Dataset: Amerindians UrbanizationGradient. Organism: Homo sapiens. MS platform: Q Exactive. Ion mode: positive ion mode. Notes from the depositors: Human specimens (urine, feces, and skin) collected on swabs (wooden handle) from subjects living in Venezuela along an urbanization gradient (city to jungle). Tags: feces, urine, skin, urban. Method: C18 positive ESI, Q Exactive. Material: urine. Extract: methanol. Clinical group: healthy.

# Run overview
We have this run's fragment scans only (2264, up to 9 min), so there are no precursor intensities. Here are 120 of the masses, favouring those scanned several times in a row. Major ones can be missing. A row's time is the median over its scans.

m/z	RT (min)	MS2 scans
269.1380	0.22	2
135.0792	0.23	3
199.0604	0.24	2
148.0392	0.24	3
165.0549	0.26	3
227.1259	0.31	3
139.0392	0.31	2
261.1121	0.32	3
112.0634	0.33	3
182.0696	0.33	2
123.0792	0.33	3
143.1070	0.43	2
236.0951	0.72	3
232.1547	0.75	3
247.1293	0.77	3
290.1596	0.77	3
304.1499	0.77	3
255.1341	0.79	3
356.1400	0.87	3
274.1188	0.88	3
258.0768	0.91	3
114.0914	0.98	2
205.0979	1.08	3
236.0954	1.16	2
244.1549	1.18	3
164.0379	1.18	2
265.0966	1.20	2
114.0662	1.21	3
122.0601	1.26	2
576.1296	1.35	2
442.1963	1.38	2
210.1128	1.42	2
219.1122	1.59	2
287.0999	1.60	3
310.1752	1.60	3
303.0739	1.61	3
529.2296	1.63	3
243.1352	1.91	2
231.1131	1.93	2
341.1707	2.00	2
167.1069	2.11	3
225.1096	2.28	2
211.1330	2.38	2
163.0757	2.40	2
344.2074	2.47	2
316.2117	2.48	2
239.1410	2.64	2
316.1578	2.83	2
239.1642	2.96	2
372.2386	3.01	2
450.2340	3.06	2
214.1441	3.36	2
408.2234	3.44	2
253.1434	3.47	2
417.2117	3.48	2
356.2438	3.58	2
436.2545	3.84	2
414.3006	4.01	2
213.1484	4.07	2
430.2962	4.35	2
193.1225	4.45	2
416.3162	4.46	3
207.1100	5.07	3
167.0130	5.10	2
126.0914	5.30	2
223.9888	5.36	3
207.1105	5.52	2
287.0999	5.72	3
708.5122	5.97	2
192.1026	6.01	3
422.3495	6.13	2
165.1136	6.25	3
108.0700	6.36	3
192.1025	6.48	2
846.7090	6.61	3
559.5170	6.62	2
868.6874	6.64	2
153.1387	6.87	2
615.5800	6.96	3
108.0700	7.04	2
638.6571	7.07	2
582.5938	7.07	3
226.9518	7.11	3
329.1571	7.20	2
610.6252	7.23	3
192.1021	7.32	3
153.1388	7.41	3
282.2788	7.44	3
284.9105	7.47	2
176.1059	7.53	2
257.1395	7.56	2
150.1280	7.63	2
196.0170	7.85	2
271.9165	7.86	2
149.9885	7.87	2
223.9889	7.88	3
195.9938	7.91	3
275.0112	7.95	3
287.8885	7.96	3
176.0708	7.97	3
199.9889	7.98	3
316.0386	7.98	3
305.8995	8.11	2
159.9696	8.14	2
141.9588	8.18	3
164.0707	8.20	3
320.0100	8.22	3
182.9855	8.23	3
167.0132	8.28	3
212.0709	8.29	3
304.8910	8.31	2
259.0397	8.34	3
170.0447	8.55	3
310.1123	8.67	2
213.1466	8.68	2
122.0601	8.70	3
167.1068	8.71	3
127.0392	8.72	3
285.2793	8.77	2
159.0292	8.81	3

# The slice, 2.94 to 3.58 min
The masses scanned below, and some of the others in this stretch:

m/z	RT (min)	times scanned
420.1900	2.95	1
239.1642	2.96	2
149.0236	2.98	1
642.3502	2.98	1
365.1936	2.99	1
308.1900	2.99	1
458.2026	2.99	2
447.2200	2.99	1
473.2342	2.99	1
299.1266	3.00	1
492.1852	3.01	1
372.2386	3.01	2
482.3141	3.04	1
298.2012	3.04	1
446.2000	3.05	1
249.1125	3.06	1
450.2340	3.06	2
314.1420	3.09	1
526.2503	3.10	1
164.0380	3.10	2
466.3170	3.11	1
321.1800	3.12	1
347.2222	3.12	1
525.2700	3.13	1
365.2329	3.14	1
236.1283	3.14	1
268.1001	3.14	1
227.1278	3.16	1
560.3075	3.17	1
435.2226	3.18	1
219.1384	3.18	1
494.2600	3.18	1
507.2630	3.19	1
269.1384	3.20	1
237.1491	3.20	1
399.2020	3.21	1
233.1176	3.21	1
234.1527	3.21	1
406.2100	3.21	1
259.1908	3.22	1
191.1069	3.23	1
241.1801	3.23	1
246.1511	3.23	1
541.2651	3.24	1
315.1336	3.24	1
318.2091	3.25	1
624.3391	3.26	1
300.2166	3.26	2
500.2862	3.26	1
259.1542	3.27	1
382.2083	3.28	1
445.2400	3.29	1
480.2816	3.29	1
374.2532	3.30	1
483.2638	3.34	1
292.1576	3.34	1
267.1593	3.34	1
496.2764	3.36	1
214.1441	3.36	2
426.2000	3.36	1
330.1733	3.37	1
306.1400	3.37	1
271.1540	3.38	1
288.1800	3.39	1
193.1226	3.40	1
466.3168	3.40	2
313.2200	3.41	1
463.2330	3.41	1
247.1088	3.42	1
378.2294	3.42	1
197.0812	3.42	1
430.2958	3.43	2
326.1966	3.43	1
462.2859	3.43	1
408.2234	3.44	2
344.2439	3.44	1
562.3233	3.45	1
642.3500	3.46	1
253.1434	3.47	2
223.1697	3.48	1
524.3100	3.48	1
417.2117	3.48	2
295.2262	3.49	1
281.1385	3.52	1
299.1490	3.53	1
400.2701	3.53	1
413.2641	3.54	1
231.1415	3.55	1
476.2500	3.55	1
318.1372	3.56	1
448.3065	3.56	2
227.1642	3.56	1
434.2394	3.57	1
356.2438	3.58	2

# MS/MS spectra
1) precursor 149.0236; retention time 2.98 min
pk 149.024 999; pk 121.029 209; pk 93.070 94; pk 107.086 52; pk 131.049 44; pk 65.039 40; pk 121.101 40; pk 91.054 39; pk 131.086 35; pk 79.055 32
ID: The ion is C8H5O3+.

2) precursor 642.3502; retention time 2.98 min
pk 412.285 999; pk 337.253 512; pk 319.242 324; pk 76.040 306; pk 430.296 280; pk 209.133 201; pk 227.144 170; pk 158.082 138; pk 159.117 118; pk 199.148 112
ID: Tentatively CC(CCC(=O)NCC(=O)O)C1CCC2C3C(O)CC4CC(OC5OC(C(=O)O)C(O)C(O)C5O)CCC4(C)C3CC(O)C12C or a related isomer (C32H51NO12, [M+H]+). (p = 0.52). Likely class: Steroids and steroid derivatives.
Peaks: m/z 76.040 C2H6NO2+; m/z 158.082 C7H12NO3+; m/z 159.117 C12H15+; m/z 199.148 C15H19+; m/z 209.133 C16H17+; m/z 227.144 C16H19O+; m/z 319.242 C24H31+; m/z 337.253 C24H33O+; m/z 412.285 C26H38NO3+; m/z 430.296 C26H40NO4+
Chance of each structure for C32H51NO12 [M+H]+: CC(CCC(=O)NCC(=O)O)C1CCC2C3C(O)CC4CC(OC5OC(C(=O)O)C(O)C(O)C5O)CCC4(C)C3CC(O)C12C, p=13%; CC(CCC(=O)NCC(=O)O)C1CCC2C3CCC4CC(OC5OC(C(=O)O)C(O)C(O)C5O)CC(O)C4(C)C3CC(O)C12C, p=4%; CC(CCC(=O)NCC(=O)O)C1CCC2C3C(O)CC4CC(O)CCC4(C)C3CC(OC3OC(C(=O)O)C(O)C(O)C3O)C12C (in silico), p=3%; other, p=80%

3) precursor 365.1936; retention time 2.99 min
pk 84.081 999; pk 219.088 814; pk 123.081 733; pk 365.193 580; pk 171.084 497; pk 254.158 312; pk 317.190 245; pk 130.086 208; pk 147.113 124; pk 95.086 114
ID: Likely formula C16H32N2O3S2 ([M+H]+, ion C16H33N2O3S2+). (p = 0.78). Likely class: Carboxylic acids and derivatives.
Peaks: m/z 84.081 C5H10N+; m/z 95.086 C7H11+; m/z 123.081 C8H11O+; m/z 130.086 C6H12NO2+; m/z 147.113 C6H15N2O2+; m/z 171.084 C9H15OS+; m/z 219.088 C10H19OS2+; m/z 254.158 C14H24NOS+; m/z 317.190 C15H29N2O3S+; m/z 365.193 C16H33N2O3S2+ (precursor)
Chance of each structure for C16H32N2O3S2 [M+H]+: CSCCC(CCCCC(=O)NCCCCC(N)C(=O)O)SC (in silico), p=18%; other, p=82%

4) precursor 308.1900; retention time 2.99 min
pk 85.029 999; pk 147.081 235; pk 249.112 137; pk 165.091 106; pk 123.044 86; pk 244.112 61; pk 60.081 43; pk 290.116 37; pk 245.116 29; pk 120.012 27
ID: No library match. Candidate ion formulas, none certain: C14H30NO4S+ 0.25. By mass alone: 85.029 C4H5O2+.

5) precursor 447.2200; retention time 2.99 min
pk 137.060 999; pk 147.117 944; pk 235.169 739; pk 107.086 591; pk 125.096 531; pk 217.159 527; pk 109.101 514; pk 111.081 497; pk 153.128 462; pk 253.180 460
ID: Likely formula C21H34O10 ([M+H]+, ion C21H35O10+). (p = 0.79).
Peaks: m/z 107.086 C8H11+; m/z 109.101 C8H13+; m/z 111.081 C7H11O+; m/z 125.096 C8H13O+; m/z 137.060 C8H9O2+; m/z 147.117 C11H15+; m/z 153.128 C10H17O+; m/z 217.159 C15H21O+; m/z 235.169 C15H23O2+; m/z 253.180 C15H25O3+

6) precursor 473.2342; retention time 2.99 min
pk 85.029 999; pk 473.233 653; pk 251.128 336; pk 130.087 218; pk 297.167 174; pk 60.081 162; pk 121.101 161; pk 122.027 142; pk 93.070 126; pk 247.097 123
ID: Best ion formula, uncertain: C22H37N2O7S+. (p = 0.78).
Peaks: m/z 60.081 C3H10N+; m/z 85.029 C4H5O2+; m/z 93.070 C7H9+; m/z 121.101 C9H13+; m/z 122.027 C3H8NO2S+; m/z 130.087 C6H12NO2+; m/z 247.097 C14H15O4+; m/z 251.128 C14H19O4+; m/z 473.233 C22H37N2O7S+ (precursor)
Chance of each structure for C22H36N2O7S [M+H]+: CCC=CCC=CC(CC(=O)OC(CC(=O)[O-])C[N+](C)(C)C)SCC(NC(C)=O)C(=O)O (in silico), p=13%; other, p=87%

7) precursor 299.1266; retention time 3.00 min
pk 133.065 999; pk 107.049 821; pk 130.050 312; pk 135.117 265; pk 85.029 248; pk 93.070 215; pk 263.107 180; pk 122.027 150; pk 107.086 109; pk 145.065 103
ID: [M+H]+ of C18H18O4: Enterolactone, O=C1OCC(Cc2cccc(O)c2)C1Cc1cccc(O)c1, or an isomer much like it. (p = 0.97).
Peaks: m/z 85.029 C4H5O2+; m/z 93.070 C7H9+; m/z 107.049 C7H7O+; m/z 107.086 C8H11+; m/z 133.065 C9H9O+; m/z 135.117 C10H15+; m/z 145.065 C10H9O+; m/z 263.107 C18H15O2+
Chance of each structure for C18H18O4 [M+H]+: Enterolactone, O=C1OCC(Cc2cccc(O)c2)C1Cc1cccc(O)c1, p=48%; 4,5-bis[(3-hydroxyphenyl)methyl]oxolan-3-one, O=C1COC(Cc2cccc(O)c2)C1Cc1cccc(O)c1, p=6%; other, p=46%

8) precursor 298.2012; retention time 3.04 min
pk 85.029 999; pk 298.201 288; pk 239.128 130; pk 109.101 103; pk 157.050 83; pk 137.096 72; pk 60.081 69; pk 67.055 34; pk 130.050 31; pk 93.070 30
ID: [M+H]+ of CAR 9:2, C16H27NO4 (rule-based lipid annotation).
Peaks: m/z 60.081 C3H10N+; m/z 85.029 C4H5O2+; m/z 109.101 C8H13+; m/z 137.096 C9H13O+; m/z 157.050 C7H9O4+; m/z 239.128 C13H19O4+; m/z 298.201 C16H28NO4+ (precursor)

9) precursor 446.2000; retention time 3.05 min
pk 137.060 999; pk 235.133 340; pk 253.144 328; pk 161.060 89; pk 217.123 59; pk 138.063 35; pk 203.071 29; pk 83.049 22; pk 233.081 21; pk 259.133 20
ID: Likely formula C20H28O10 ([M+NH4]+, ion C20H32NO10+). (p = 0.99).
Peaks: m/z 137.060 C8H9O2+; m/z 161.060 C10H9O2+; m/z 217.123 C14H17O2+; m/z 235.133 C14H19O3+; m/z 253.144 C14H21O4+

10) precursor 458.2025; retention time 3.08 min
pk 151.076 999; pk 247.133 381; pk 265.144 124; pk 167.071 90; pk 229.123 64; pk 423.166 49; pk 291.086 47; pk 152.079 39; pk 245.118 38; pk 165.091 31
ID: Likely formula C21H28O10 ([M+NH4]+, ion C21H32NO10+). (p = 0.97). Likely class: Organooxygen compounds.
Peaks: m/z 151.076 C9H11O2+; m/z 167.071 C9H11O3+; m/z 229.123 C15H17O2+; m/z 247.133 C15H19O3+; m/z 265.144 C15H21O4+; m/z 423.166 C21H27O9+
Chance of each structure for C21H28O10 [M+NH4]+: gamma-CEHC glucuronide, Cc1c(OC2OC(C(=O)O)C(O)C(O)C2O)cc2c(c1C)OC(C)(CCC(=O)O)CC2, p=45%; other, p=55%

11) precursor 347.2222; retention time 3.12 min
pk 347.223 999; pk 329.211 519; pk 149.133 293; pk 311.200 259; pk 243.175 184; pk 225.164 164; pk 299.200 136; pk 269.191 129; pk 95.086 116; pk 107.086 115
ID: The ion is C21H31O4+. (p = 1.00). Likely class: Steroids and steroid derivatives.
Peaks: m/z 95.086 C7H11+; m/z 107.086 C8H11+; m/z 149.133 C11H17+; m/z 225.164 C17H21+; m/z 243.175 C17H23O+; m/z 269.191 C19H25O+; m/z 299.200 C20H27O2+; m/z 311.200 C21H27O2+; m/z 329.211 C21H29O3+; m/z 347.223 C21H31O4+ (precursor)

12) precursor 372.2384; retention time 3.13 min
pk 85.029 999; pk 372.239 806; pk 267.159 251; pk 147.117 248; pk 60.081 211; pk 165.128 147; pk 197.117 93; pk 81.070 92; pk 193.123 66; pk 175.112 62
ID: CAR 12:2;O2, C19H33NO6, [M+H]+; acylcarnitine by its class-specific fragments. The places of the oxygens and of any double bond are not determined.
Peaks: m/z 60.081 C3H10N+; m/z 81.070 C6H9+; m/z 85.029 C4H5O2+; m/z 147.117 C11H15+; m/z 165.128 C11H17O+; m/z 175.112 C12H15O+; m/z 193.123 C12H17O2+; m/z 197.117 C11H17O3+; m/z 267.159 C15H23O4+; m/z 372.239 C19H34NO6+ (precursor)

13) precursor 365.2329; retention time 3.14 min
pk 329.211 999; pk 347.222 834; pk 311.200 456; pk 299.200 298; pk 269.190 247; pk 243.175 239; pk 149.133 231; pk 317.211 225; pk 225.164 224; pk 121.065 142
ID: Tentatively Tetrahydrocortisone, CC12CCC(O)CC1CCC1C2C(=O)CC2(C)C1CCC2(O)C(=O)CO or a related isomer (C21H32O5, [M+H]+). (p = 0.65). Likely class: Steroids and steroid derivatives.
Peaks: m/z 121.065 C8H9O+; m/z 149.133 C11H17+; m/z 243.175 C17H23O+; m/z 269.190 C19H25O+; m/z 299.200 C20H27O2+; m/z 311.200 C21H27O2+; m/z 317.211 C20H29O3+; m/z 329.211 C21H29O3+; m/z 347.222 C21H31O4+
Chance of each structure for C21H32O5 [M+H]+: Tetrahydrocortisone, CC12CCC(O)CC1CCC1C2C(=O)CC2(C)C1CCC2(O)C(=O)CO, p=44%; 18-Hydroxy-11-dehydrotetrahydrocorticosterone, CC12CCC(O)CC1CCC1C2C(=O)CC2(CO)C(C(=O)CO)CCC12, p=9%; CC12C=CC(=O)CC1CCC1C2CCC2(C)C1C(O)CC2(O)C(O)CO, p=4%; CC12C(=CC(=O)CC1O)CCC1C2CCC2(C)C1CCC2(O)C(O)CO, p=4%; other, p=39%

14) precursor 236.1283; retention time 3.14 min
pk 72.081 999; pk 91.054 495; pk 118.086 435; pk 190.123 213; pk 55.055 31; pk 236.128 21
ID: [M+H]+ of C13H17NO3; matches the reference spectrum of CC(C)C(NC(=O)Cc1ccccc1)C(=O)O.
Peaks: m/z 55.055 C4H7+; m/z 72.081 C4H10N+ valine immonium; m/z 91.054 C7H7+ benzyl/tropylium; m/z 118.086 C5H12NO2+ from *NC(C(=O)O)C(C)C; m/z 190.123 C12H16NO+; m/z 236.128 C13H18NO3+ (precursor)

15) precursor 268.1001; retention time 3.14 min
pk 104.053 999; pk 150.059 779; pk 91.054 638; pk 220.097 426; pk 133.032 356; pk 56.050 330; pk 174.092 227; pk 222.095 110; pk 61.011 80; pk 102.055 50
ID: Level 2: C13H17NO3S | [M+H]+ | CSCCC(NC(=O)Cc1ccccc1)C(=O)O.
Peaks: m/z 56.050 C3H6N+; m/z 61.011 C2H5S+; m/z 91.054 C7H7+ benzyl/tropylium; m/z 102.055 C4H8NO2+; m/z 104.053 C4H10NS+; m/z 133.032 C5H9O2S+ from *C(CCSC)C(=O)O; m/z 150.059 C5H12NO2S+ from *NC(CCSC)C(=O)O; m/z 174.092 C11H12NO+; m/z 220.097 C12H14NO3+; m/z 222.095 C12H16NOS+

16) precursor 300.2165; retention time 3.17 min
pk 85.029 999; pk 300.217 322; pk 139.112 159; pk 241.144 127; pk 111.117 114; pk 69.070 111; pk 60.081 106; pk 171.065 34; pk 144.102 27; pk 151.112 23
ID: Fragments are those of a acylcarnitine. Mass fits CAR 9:1, C16H29NO4, as [M+H]+.
Peaks: m/z 60.081 C3H10N+; m/z 69.070 C5H9+; m/z 85.029 C4H5O2+; m/z 111.117 C8H15+; m/z 139.112 C9H15O+; m/z 241.144 C13H21O4+; m/z 300.217 C16H30NO4+ (precursor)

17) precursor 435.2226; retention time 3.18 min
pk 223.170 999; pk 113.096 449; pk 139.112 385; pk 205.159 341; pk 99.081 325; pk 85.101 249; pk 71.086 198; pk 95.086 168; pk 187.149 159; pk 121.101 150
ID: Likely formula C20H34O10 ([M+H]+, ion C20H35O10+). (p = 0.92). Likely class: Fatty Acyls.
Peaks: m/z 71.086 C5H11+; m/z 85.101 C6H13+; m/z 95.086 C7H11+; m/z 99.081 C6H11O+; m/z 113.096 C7H13O+; m/z 121.101 C9H13+; m/z 139.112 C9H15O+; m/z 187.149 C14H19+; m/z 205.159 C14H21O+; m/z 223.170 C14H23O2+

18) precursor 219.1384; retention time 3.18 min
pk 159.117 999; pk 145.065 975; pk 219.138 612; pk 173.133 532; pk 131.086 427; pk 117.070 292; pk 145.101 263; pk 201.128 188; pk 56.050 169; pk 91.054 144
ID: The ion is C14H19O2+. (p = 1.00).
Peaks: m/z 91.054 C7H7+; m/z 117.070 C9H9+; m/z 131.086 C10H11+; m/z 145.065 C10H9O+; m/z 145.101 C11H13+; m/z 159.117 C12H15+; m/z 173.133 C13H17+; m/z 201.128 C14H17O+; m/z 219.138 C14H19O2+ (precursor)

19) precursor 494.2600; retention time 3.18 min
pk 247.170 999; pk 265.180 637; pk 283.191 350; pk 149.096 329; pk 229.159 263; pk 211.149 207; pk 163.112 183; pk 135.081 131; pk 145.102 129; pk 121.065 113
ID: Best ion formula, uncertain: C22H40NO11+. (p = 0.64).
Peaks: m/z 121.065 C8H9O+; m/z 135.081 C9H11O+; m/z 145.102 C11H13+; m/z 149.096 C10H13O+; m/z 163.112 C11H15O+; m/z 211.149 C16H19+; m/z 229.159 C16H21O+; m/z 247.170 C16H23O2+; m/z 265.180 C16H25O3+; m/z 283.191 C16H27O4+

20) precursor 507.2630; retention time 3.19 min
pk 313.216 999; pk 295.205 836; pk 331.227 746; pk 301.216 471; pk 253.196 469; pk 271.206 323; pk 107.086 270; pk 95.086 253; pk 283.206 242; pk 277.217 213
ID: The ion is C27H39O9+. (p = 0.92). Likely class: Steroids and steroid derivatives.
Peaks: m/z 95.086 C7H11+; m/z 107.086 C8H11+; m/z 253.196 C19H25+; m/z 271.206 C19H27O+; m/z 277.217 C18H29O2+; m/z 283.206 C20H27O+; m/z 295.205 C21H27O+; m/z 301.216 C20H29O2+; m/z 313.216 C21H29O2+; m/z 331.227 C21H31O3+
Chance of each structure: Cortolone-3-glucuronide, CC12CC(OC3OC(C(=O)O)C(O)C(O)C3O)CCC1CCC1C2C(=O)CC2(C)C1CCC2(O)C(O)CO as [M+H-2H2O]+, p=18%; CC12CCC(OC3OC(C(=O)O)C(O)C(O)C3O)CC1CCC1C2C(O)CC2(C)C1CCC2(O)C(=O)CO as [M+H-2H2O]+, p=11%; CC12CC(=O)C3C(CCC4CC(OC5OC(C(=O)O)C(O)C(O)C5O)CCC43C)C1CCC2C(=O)CO as [M+H-H2O]+, p=6%; CC12CC(=O)C3C(CCC4CC(O)CCC43C)C1CCC2C(=O)COC1OC(C(=O)O)C(O)C(O)C1O as [M+H-H2O]+, p=4%; other, p=61%

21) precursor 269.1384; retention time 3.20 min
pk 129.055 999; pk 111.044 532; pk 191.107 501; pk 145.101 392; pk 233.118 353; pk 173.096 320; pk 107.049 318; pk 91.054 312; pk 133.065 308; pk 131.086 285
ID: Likely formula C14H20O5 ([M+H]+, ion C14H21O5+). (p = 0.81).
Peaks: m/z 91.054 C7H7+; m/z 107.049 C7H7O+; m/z 111.044 C6H7O2+; m/z 129.055 C6H9O3+; m/z 131.086 C10H11+; m/z 133.065 C9H9O+; m/z 145.101 C11H13+; m/z 173.096 C12H13O+; m/z 191.107 C12H15O2+; m/z 233.118 C14H17O3+

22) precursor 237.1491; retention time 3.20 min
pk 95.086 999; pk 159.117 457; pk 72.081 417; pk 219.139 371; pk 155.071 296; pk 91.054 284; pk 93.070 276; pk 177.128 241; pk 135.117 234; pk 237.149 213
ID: The ion is C14H21O3+. (p = 1.00).
Peaks: m/z 91.054 C7H7+; m/z 93.070 C7H9+; m/z 95.086 C7H11+; m/z 135.117 C10H15+; m/z 155.071 C8H11O3+; m/z 159.117 C12H15+; m/z 177.128 C12H17O+; m/z 219.139 C14H19O2+; m/z 237.149 C14H21O3+ (precursor)

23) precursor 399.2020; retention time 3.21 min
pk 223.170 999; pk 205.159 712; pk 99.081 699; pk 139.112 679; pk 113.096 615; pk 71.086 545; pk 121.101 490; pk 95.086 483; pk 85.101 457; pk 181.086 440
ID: Appears at about the same time as scan 17, and together they fit one molecule, C20H34O10, as [M+H]+ there and [M+H-2H2O]+ here. The ion is then C20H31O8+.
Peaks: m/z 71.086 C5H11+; m/z 85.101 C6H13+; m/z 95.086 C7H11+; m/z 99.081 C6H11O+; m/z 113.096 C7H13O+; m/z 121.101 C9H13+; m/z 139.112 C9H15O+; m/z 181.086 C10H13O3+; m/z 205.159 C14H21O+; m/z 223.170 C14H23O2+

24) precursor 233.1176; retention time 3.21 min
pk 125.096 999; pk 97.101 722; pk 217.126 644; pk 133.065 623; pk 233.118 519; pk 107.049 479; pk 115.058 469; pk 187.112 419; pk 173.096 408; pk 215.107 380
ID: Appears at about the same time as scan 21, and the two masses fit one molecule, C14H20O5, as [M+H]+ there and [M+H-2H2O]+ here. That would make the ion C14H17O3+.
Peaks: m/z 97.101 C7H13+; m/z 107.049 C7H7O+; m/z 125.096 C8H13O+; m/z 133.065 C9H9O+; m/z 173.096 C12H13O+; m/z 187.112 C13H15O+; m/z 215.107 C14H15O2+; m/z 233.118 C14H17O3+ (precursor)

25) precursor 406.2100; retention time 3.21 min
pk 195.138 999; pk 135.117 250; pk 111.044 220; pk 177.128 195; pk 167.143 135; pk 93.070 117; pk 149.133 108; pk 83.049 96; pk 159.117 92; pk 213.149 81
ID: Likely formula C18H28O9 ([M+NH4]+, ion C18H32NO9+). (p = 0.98).
Peaks: m/z 83.049 C5H7O+; m/z 93.070 C7H9+; m/z 111.044 C6H7O2+; m/z 135.117 C10H15+; m/z 149.133 C11H17+; m/z 159.117 C12H15+; m/z 167.143 C11H19O+; m/z 177.128 C12H17O+; m/z 195.138 C12H19O2+; m/z 213.149 C12H21O3+

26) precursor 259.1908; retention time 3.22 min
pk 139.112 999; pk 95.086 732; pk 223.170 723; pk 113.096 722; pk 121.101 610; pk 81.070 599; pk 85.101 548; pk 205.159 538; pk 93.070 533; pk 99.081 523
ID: Tentatively the lipid FA 14:1;O2 (C14H26O4, [M+H]+). (p = 0.51).
Peaks: m/z 81.070 C6H9+; m/z 85.101 C6H13+; m/z 93.070 C7H9+; m/z 95.086 C7H11+; m/z 99.081 C6H11O+; m/z 113.096 C7H13O+; m/z 121.101 C9H13+; m/z 139.112 C9H15O+; m/z 205.159 C14H21O+; m/z 223.170 C14H23O2+

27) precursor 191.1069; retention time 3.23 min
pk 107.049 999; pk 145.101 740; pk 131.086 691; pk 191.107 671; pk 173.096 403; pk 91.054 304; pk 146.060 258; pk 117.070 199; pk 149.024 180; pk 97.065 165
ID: The ion is C12H15O2+. (p = 1.00).
Peaks: m/z 91.054 C7H7+; m/z 97.065 C6H9O+; m/z 107.049 C7H7O+; m/z 117.070 C9H9+; m/z 131.086 C10H11+; m/z 145.101 C11H13+; m/z 173.096 C12H13O+; m/z 191.107 C12H15O2+ (precursor)

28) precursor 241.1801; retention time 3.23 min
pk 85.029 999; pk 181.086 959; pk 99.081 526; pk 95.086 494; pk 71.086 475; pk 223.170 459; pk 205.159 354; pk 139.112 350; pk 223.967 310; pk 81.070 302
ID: Elutes with scan 26, and the two masses fit one molecule, C14H26O4, as [M+H]+ there and [M+H-H2O]+ here. That would make the ion C14H25O3+.
Peaks: m/z 71.086 C5H11+; m/z 81.070 C6H9+; m/z 85.029 C4H5O2+; m/z 95.086 C7H11+; m/z 99.081 C6H11O+; m/z 139.112 C9H15O+; m/z 205.159 C14H21O+; m/z 223.170 C14H23O2+

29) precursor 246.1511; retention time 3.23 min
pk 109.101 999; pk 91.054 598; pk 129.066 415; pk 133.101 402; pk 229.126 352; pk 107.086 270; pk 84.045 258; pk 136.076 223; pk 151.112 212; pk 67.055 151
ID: The ion is C12H24NO2S+. (p = 0.97).
Peaks: m/z 67.055 C5H7+; m/z 84.045 C4H6NO+; m/z 91.054 C7H7+; m/z 107.086 C8H11+; m/z 109.101 C8H13+; m/z 133.101 C10H13+; m/z 151.112 C10H15O+; m/z 229.126 C12H21O2S+

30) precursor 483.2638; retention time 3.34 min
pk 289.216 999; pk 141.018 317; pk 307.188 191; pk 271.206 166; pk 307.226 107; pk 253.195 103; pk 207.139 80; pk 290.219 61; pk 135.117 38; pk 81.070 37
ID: Best ion formula, uncertain: C25H39O9+. (p = 0.57).
Peaks: m/z 141.018 C6H5O4+; m/z 207.139 C13H19O2+; m/z 253.195 C19H25+; m/z 271.206 C19H27O+; m/z 289.216 C19H29O2+; m/z 307.226 C19H31O3+
Chance of each structure for C25H38O9 [M+H]+: 11-beta-hydroxyandrosterone-3-glucuronide, CC12CC(O)C3C(CCC4CC(OC5OC(C(=O)O)C(O)C(O)C5O)CCC43C)C1CCC2=O, p=40%; other, p=60%

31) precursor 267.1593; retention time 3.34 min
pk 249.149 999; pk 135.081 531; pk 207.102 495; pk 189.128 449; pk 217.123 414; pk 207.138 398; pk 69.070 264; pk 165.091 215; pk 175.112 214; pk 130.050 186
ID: The ion is C15H23O4+. (p = 1.00).
Peaks: m/z 69.070 C5H9+; m/z 135.081 C9H11O+; m/z 165.091 C10H13O2+; m/z 175.112 C12H15O+; m/z 189.128 C13H17O+; m/z 207.102 C12H15O3+; m/z 207.138 C13H19O2+; m/z 217.123 C14H17O2+; m/z 249.149 C15H21O3+

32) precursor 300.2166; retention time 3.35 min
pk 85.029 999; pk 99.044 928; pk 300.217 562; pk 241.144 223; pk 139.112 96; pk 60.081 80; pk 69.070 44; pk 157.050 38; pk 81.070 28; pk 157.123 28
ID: Lipid: CAR 9:1 (C16H29NO4, [M+H]+).
Peaks: m/z 60.081 C3H10N+; m/z 69.070 C5H9+; m/z 85.029 C4H5O2+; m/z 99.044 C5H7O2+; m/z 139.112 C9H15O+; m/z 241.144 C13H21O4+; m/z 300.217 C16H30NO4+ (precursor)

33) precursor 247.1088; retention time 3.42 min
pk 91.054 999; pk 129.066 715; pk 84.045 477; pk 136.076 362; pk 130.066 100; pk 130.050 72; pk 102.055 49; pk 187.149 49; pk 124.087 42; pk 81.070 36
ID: Formula C13H14N2O3, ion [M+H]+. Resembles Antineoplaston A10 (O=C1CCC(NC(=O)Cc2ccccc2)C(=O)N1) but not peak for peak; possibly an isomer. (Organic acids and derivatives > Carboxylic acids and derivatives).
Peaks: m/z 84.045 C4H6NO+; m/z 91.054 C7H7+; m/z 129.066 C5H9N2O2+; m/z 136.076 C8H10NO+

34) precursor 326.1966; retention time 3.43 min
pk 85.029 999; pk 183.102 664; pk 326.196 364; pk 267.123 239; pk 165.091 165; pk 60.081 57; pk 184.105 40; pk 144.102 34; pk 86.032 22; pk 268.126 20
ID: Lipid: CAR 10:3;O (C17H27NO5, [M+H]+).
Peaks: m/z 60.081 C3H10N+; m/z 85.029 C4H5O2+; m/z 165.091 C10H13O2+; m/z 183.102 C10H15O3+; m/z 267.123 C14H19O5+; m/z 326.196 C17H28NO5+ (precursor)

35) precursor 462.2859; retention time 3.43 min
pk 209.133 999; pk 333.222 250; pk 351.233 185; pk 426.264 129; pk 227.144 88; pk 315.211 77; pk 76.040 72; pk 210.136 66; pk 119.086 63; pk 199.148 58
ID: Likely formula C26H39NO6 ([M+H]+, ion C26H40NO6+). (p = 0.80). Likely class: Steroids and steroid derivatives.
Peaks: m/z 76.040 C2H6NO2+; m/z 119.086 C9H11+; m/z 199.148 C15H19+; m/z 209.133 C16H17+; m/z 227.144 C16H19O+; m/z 315.211 C24H27+; m/z 333.222 C24H29O+; m/z 351.233 C24H31O2+; m/z 426.264 C26H36NO4+
Chance of each structure for C26H39NO6 [M+H]+: CC(CCC(=O)NCC(=O)O)C1CCC2C3C(O)CC4=CC(=O)CCC4(C)C3CC(O)C12C (in silico), p=10%; other, p=90%

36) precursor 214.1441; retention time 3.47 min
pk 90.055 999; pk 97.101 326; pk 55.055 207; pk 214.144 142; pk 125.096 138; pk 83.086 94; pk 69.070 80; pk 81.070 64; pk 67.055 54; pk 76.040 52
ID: The ion is C11H20NO3+. (p = 1.00). Likely class: Carboxylic acids and derivatives.
Peaks: m/z 55.055 C4H7+; m/z 67.055 C5H7+; m/z 69.070 C5H9+; m/z 76.040 C2H6NO2+; m/z 81.070 C6H9+; m/z 83.086 C6H11+; m/z 90.055 C3H8NO2+; m/z 97.101 C7H13+; m/z 125.096 C8H13O+; m/z 214.144 C11H20NO3+ (precursor)

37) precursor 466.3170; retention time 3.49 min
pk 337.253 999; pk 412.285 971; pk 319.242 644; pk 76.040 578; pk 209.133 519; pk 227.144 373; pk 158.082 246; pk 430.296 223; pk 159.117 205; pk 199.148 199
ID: [M+H]+, C26H43NO6, CC(CCC(=O)NCC(=O)O)C1CCC2C3C(O)CC4CC(O)CCC4(C)C3CC(O)C12C, glycocholic acid [level 2]. Belongs to Lipids and lipid-like molecules / Steroids and steroid derivatives.
Peaks: m/z 76.040 C2H6NO2+; m/z 158.082 C7H12NO3+ from *C(C)CCC(=O)NCC(=O)O; m/z 159.117 C12H15+; m/z 199.148 C15H19+; m/z 209.133 C16H17+; m/z 227.144 C16H19O+; m/z 319.242 C24H31+; m/z 337.253 C24H33O+; m/z 412.285 C26H38NO3+; m/z 430.296 C26H40NO4+

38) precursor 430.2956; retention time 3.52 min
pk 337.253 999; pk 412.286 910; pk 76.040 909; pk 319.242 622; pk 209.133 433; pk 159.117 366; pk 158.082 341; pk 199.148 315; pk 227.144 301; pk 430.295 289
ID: Elutes with scan 37, and the two masses fit one molecule, C26H43NO6, as [M+H]+ there and [M+H-2H2O]+ here. The ion is then C26H40NO4+.
Peaks: m/z 76.040 C2H6NO2+; m/z 158.082 C7H12NO3+; m/z 159.117 C12H15+; m/z 199.148 C15H19+; m/z 209.133 C16H17+; m/z 227.144 C16H19O+; m/z 319.242 C24H31+; m/z 337.253 C24H33O+; m/z 412.286 C26H38NO3+; m/z 430.295 C26H40NO4+ (precursor)

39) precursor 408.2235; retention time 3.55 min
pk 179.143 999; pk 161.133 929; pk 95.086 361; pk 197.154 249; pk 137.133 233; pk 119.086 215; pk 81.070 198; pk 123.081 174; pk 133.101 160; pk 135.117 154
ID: Likely formula C18H30O9 ([M+NH4]+, ion C18H34NO9+). (p = 0.96).
Peaks: m/z 81.070 C6H9+; m/z 95.086 C7H11+; m/z 119.086 C9H11+; m/z 123.081 C8H11O+; m/z 133.101 C10H13+; m/z 135.117 C10H15+; m/z 137.133 C10H17+; m/z 161.133 C12H17+; m/z 179.143 C12H19O+; m/z 197.154 C12H21O2+

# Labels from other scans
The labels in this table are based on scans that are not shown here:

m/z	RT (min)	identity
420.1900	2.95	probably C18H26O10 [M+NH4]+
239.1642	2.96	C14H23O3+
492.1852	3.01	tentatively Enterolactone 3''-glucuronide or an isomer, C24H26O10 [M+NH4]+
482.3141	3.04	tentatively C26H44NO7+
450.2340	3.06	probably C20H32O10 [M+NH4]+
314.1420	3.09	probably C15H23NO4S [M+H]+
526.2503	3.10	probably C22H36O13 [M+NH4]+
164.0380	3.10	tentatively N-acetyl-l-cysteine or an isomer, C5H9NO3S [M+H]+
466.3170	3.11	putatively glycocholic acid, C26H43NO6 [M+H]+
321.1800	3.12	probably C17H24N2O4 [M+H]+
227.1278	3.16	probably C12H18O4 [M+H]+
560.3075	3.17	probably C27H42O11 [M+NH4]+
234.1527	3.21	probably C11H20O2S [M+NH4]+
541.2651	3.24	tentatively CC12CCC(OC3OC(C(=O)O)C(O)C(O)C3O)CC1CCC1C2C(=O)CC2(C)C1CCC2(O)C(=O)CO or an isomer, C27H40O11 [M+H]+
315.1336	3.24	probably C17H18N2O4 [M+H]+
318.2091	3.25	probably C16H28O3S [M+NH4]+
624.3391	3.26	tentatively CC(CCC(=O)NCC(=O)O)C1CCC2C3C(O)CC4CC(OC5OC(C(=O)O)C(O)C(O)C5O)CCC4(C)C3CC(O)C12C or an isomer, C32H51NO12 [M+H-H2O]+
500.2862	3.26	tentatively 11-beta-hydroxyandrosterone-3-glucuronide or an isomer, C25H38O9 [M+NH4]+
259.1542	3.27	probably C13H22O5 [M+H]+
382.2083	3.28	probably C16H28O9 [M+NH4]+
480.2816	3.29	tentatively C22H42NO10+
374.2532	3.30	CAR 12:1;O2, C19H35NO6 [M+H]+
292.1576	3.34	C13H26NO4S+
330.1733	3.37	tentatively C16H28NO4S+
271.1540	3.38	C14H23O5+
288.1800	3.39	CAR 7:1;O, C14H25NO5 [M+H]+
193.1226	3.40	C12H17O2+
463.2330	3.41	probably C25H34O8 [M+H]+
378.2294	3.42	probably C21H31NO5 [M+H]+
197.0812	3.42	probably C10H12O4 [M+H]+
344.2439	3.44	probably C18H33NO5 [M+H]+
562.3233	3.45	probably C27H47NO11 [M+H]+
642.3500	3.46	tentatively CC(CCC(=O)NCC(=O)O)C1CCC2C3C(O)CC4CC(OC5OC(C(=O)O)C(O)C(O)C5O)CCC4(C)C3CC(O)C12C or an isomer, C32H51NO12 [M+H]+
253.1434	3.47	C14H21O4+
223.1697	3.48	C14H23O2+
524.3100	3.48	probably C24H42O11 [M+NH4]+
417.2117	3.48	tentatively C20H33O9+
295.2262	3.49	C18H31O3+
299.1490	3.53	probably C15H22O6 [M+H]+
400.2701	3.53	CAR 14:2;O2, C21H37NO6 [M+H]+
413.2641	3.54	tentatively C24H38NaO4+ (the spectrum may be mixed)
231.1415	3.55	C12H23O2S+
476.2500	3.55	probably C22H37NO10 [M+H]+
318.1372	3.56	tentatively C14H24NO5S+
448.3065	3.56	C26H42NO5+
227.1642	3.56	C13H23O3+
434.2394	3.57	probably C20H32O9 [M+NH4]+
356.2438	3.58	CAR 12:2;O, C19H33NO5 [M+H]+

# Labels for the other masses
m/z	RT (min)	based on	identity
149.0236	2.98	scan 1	probably C8H5O3+
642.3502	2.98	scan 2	tentatively CC(CCC(=O)NCC(=O)O)C1CCC2C3C(O)CC4CC(OC5OC(C(=O)O)C(O)C(O)C5O)CCC4(C)C3CC(O)C12C or an isomer, C32H51NO12 [M+H]+
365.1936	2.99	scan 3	probably C16H32N2O3S2 [M+H]+
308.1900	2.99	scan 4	unknown
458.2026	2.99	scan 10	probably C21H28O10 [M+NH4]+
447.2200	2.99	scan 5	probably C21H34O10 [M+H]+
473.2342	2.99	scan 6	tentatively C22H37N2O7S+
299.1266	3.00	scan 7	Enterolactone or an isomer, C18H18O4 [M+H]+
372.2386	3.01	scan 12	CAR 12:2;O2, C19H33NO6 [M+H]+
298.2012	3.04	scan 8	CAR 9:2, C16H27NO4 [M+H]+
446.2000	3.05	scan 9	probably C20H28O10 [M+NH4]+
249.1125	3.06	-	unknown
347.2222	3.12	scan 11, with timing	probably [M+H-H2O]+ of the molecule that gives 365.2329 (tentatively Tetrahydrocortisone or an isomer)
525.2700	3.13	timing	probably [M+H-H2O]+ of the molecule that gives 560.3075 (C27H42O11)
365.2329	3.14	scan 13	tentatively Tetrahydrocortisone or an isomer, C21H32O5 [M+H]+
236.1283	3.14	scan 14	putatively CC(C)C(NC(=O)Cc1ccccc1)C(=O)O, C13H17NO3 [M+H]+
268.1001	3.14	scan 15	putatively CSCCC(NC(=O)Cc1ccccc1)C(=O)O, C13H17NO3S [M+H]+
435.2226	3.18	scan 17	probably C20H34O10 [M+H]+
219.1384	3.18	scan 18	C14H19O2+
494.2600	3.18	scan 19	tentatively C22H40NO11+
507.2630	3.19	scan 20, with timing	probably [M+H-2H2O]+ of the molecule that gives 560.3075 (C27H42O11)
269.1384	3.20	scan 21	probably C14H20O5 [M+H]+
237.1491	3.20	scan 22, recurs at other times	C14H21O3+ (perhaps background, or a peak's tail)
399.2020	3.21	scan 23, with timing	probably [M+H-2H2O]+ of the molecule that gives 435.2226 (C20H34O10)
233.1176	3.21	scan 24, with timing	probably [M+H-2H2O]+ of the molecule that gives 269.1384 (C14H20O5)
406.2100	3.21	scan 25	probably C18H28O9 [M+NH4]+
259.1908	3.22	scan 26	tentatively FA 14:1;O2, C14H26O4 [M+H]+
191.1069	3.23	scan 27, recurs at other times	C12H15O2+ (perhaps background, or a peak's tail)
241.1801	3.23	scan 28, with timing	probably [M+H-H2O]+ of the molecule that gives 259.1908 (tentatively FA 14:1;O2)
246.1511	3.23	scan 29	C12H24NO2S+
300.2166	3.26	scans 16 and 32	CAR 9:1, C16H29NO4 [M+H]+
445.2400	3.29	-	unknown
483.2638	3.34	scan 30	tentatively C25H39O9+
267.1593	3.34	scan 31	C15H23O4+
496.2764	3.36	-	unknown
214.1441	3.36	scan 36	C11H20NO3+
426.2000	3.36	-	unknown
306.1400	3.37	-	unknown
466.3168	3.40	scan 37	putatively glycocholic acid, C26H43NO6 [M+H]+
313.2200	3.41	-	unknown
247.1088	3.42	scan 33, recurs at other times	tentatively Antineoplaston A10 or an isomer, C13H14N2O3 [M+H]+ (perhaps background, or a peak's tail)
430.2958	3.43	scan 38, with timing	probably [M+H-2H2O]+ of the molecule that gives 466.3168 (putatively glycocholic acid)
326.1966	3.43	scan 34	CAR 10:3;O, C17H27NO5 [M+H]+
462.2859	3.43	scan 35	probably C26H39NO6 [M+H]+
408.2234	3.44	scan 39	probably C18H30O9 [M+NH4]+
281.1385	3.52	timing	probably [M+H-H2O]+ of the molecule that gives 299.1490 (C15H22O6)

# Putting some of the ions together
- At 3.14 min, 2 masses probably come from one molecule, tentatively Tetrahydrocortisone or an isomer (C21H32O5): 365.2329 [M+H]+ and 347.2222 [M+H-H2O]+.
- At 3.17 min, 3 masses probably come from one molecule, C27H42O11: 560.3075 [M+NH4]+, 525.2700 [M+H-H2O]+ and 507.2630 [M+H-2H2O]+.
- At 3.18 min, 2 masses probably come from one molecule, C20H34O10: 435.2226 [M+H]+ and 399.2020 [M+H-2H2O]+.
- At 3.20 min, 2 masses probably come from one molecule, C14H20O5: 269.1384 [M+H]+ and 233.1176 [M+H-2H2O]+.
- At 3.22 min, 2 masses probably come from one molecule, tentatively FA 14:1;O2 (C14H26O4): 259.1908 [M+H]+ and 241.1801 [M+H-H2O]+.
- At 3.40 min, 2 masses probably come from one molecule, putatively glycocholic acid (C26H43NO6): 466.3168 [M+H]+ and 430.2958 [M+H-2H2O]+.
- At 3.53 min, 2 masses probably come from one molecule, C15H22O6: 299.1490 [M+H]+ and 281.1385 [M+H-H2O]+.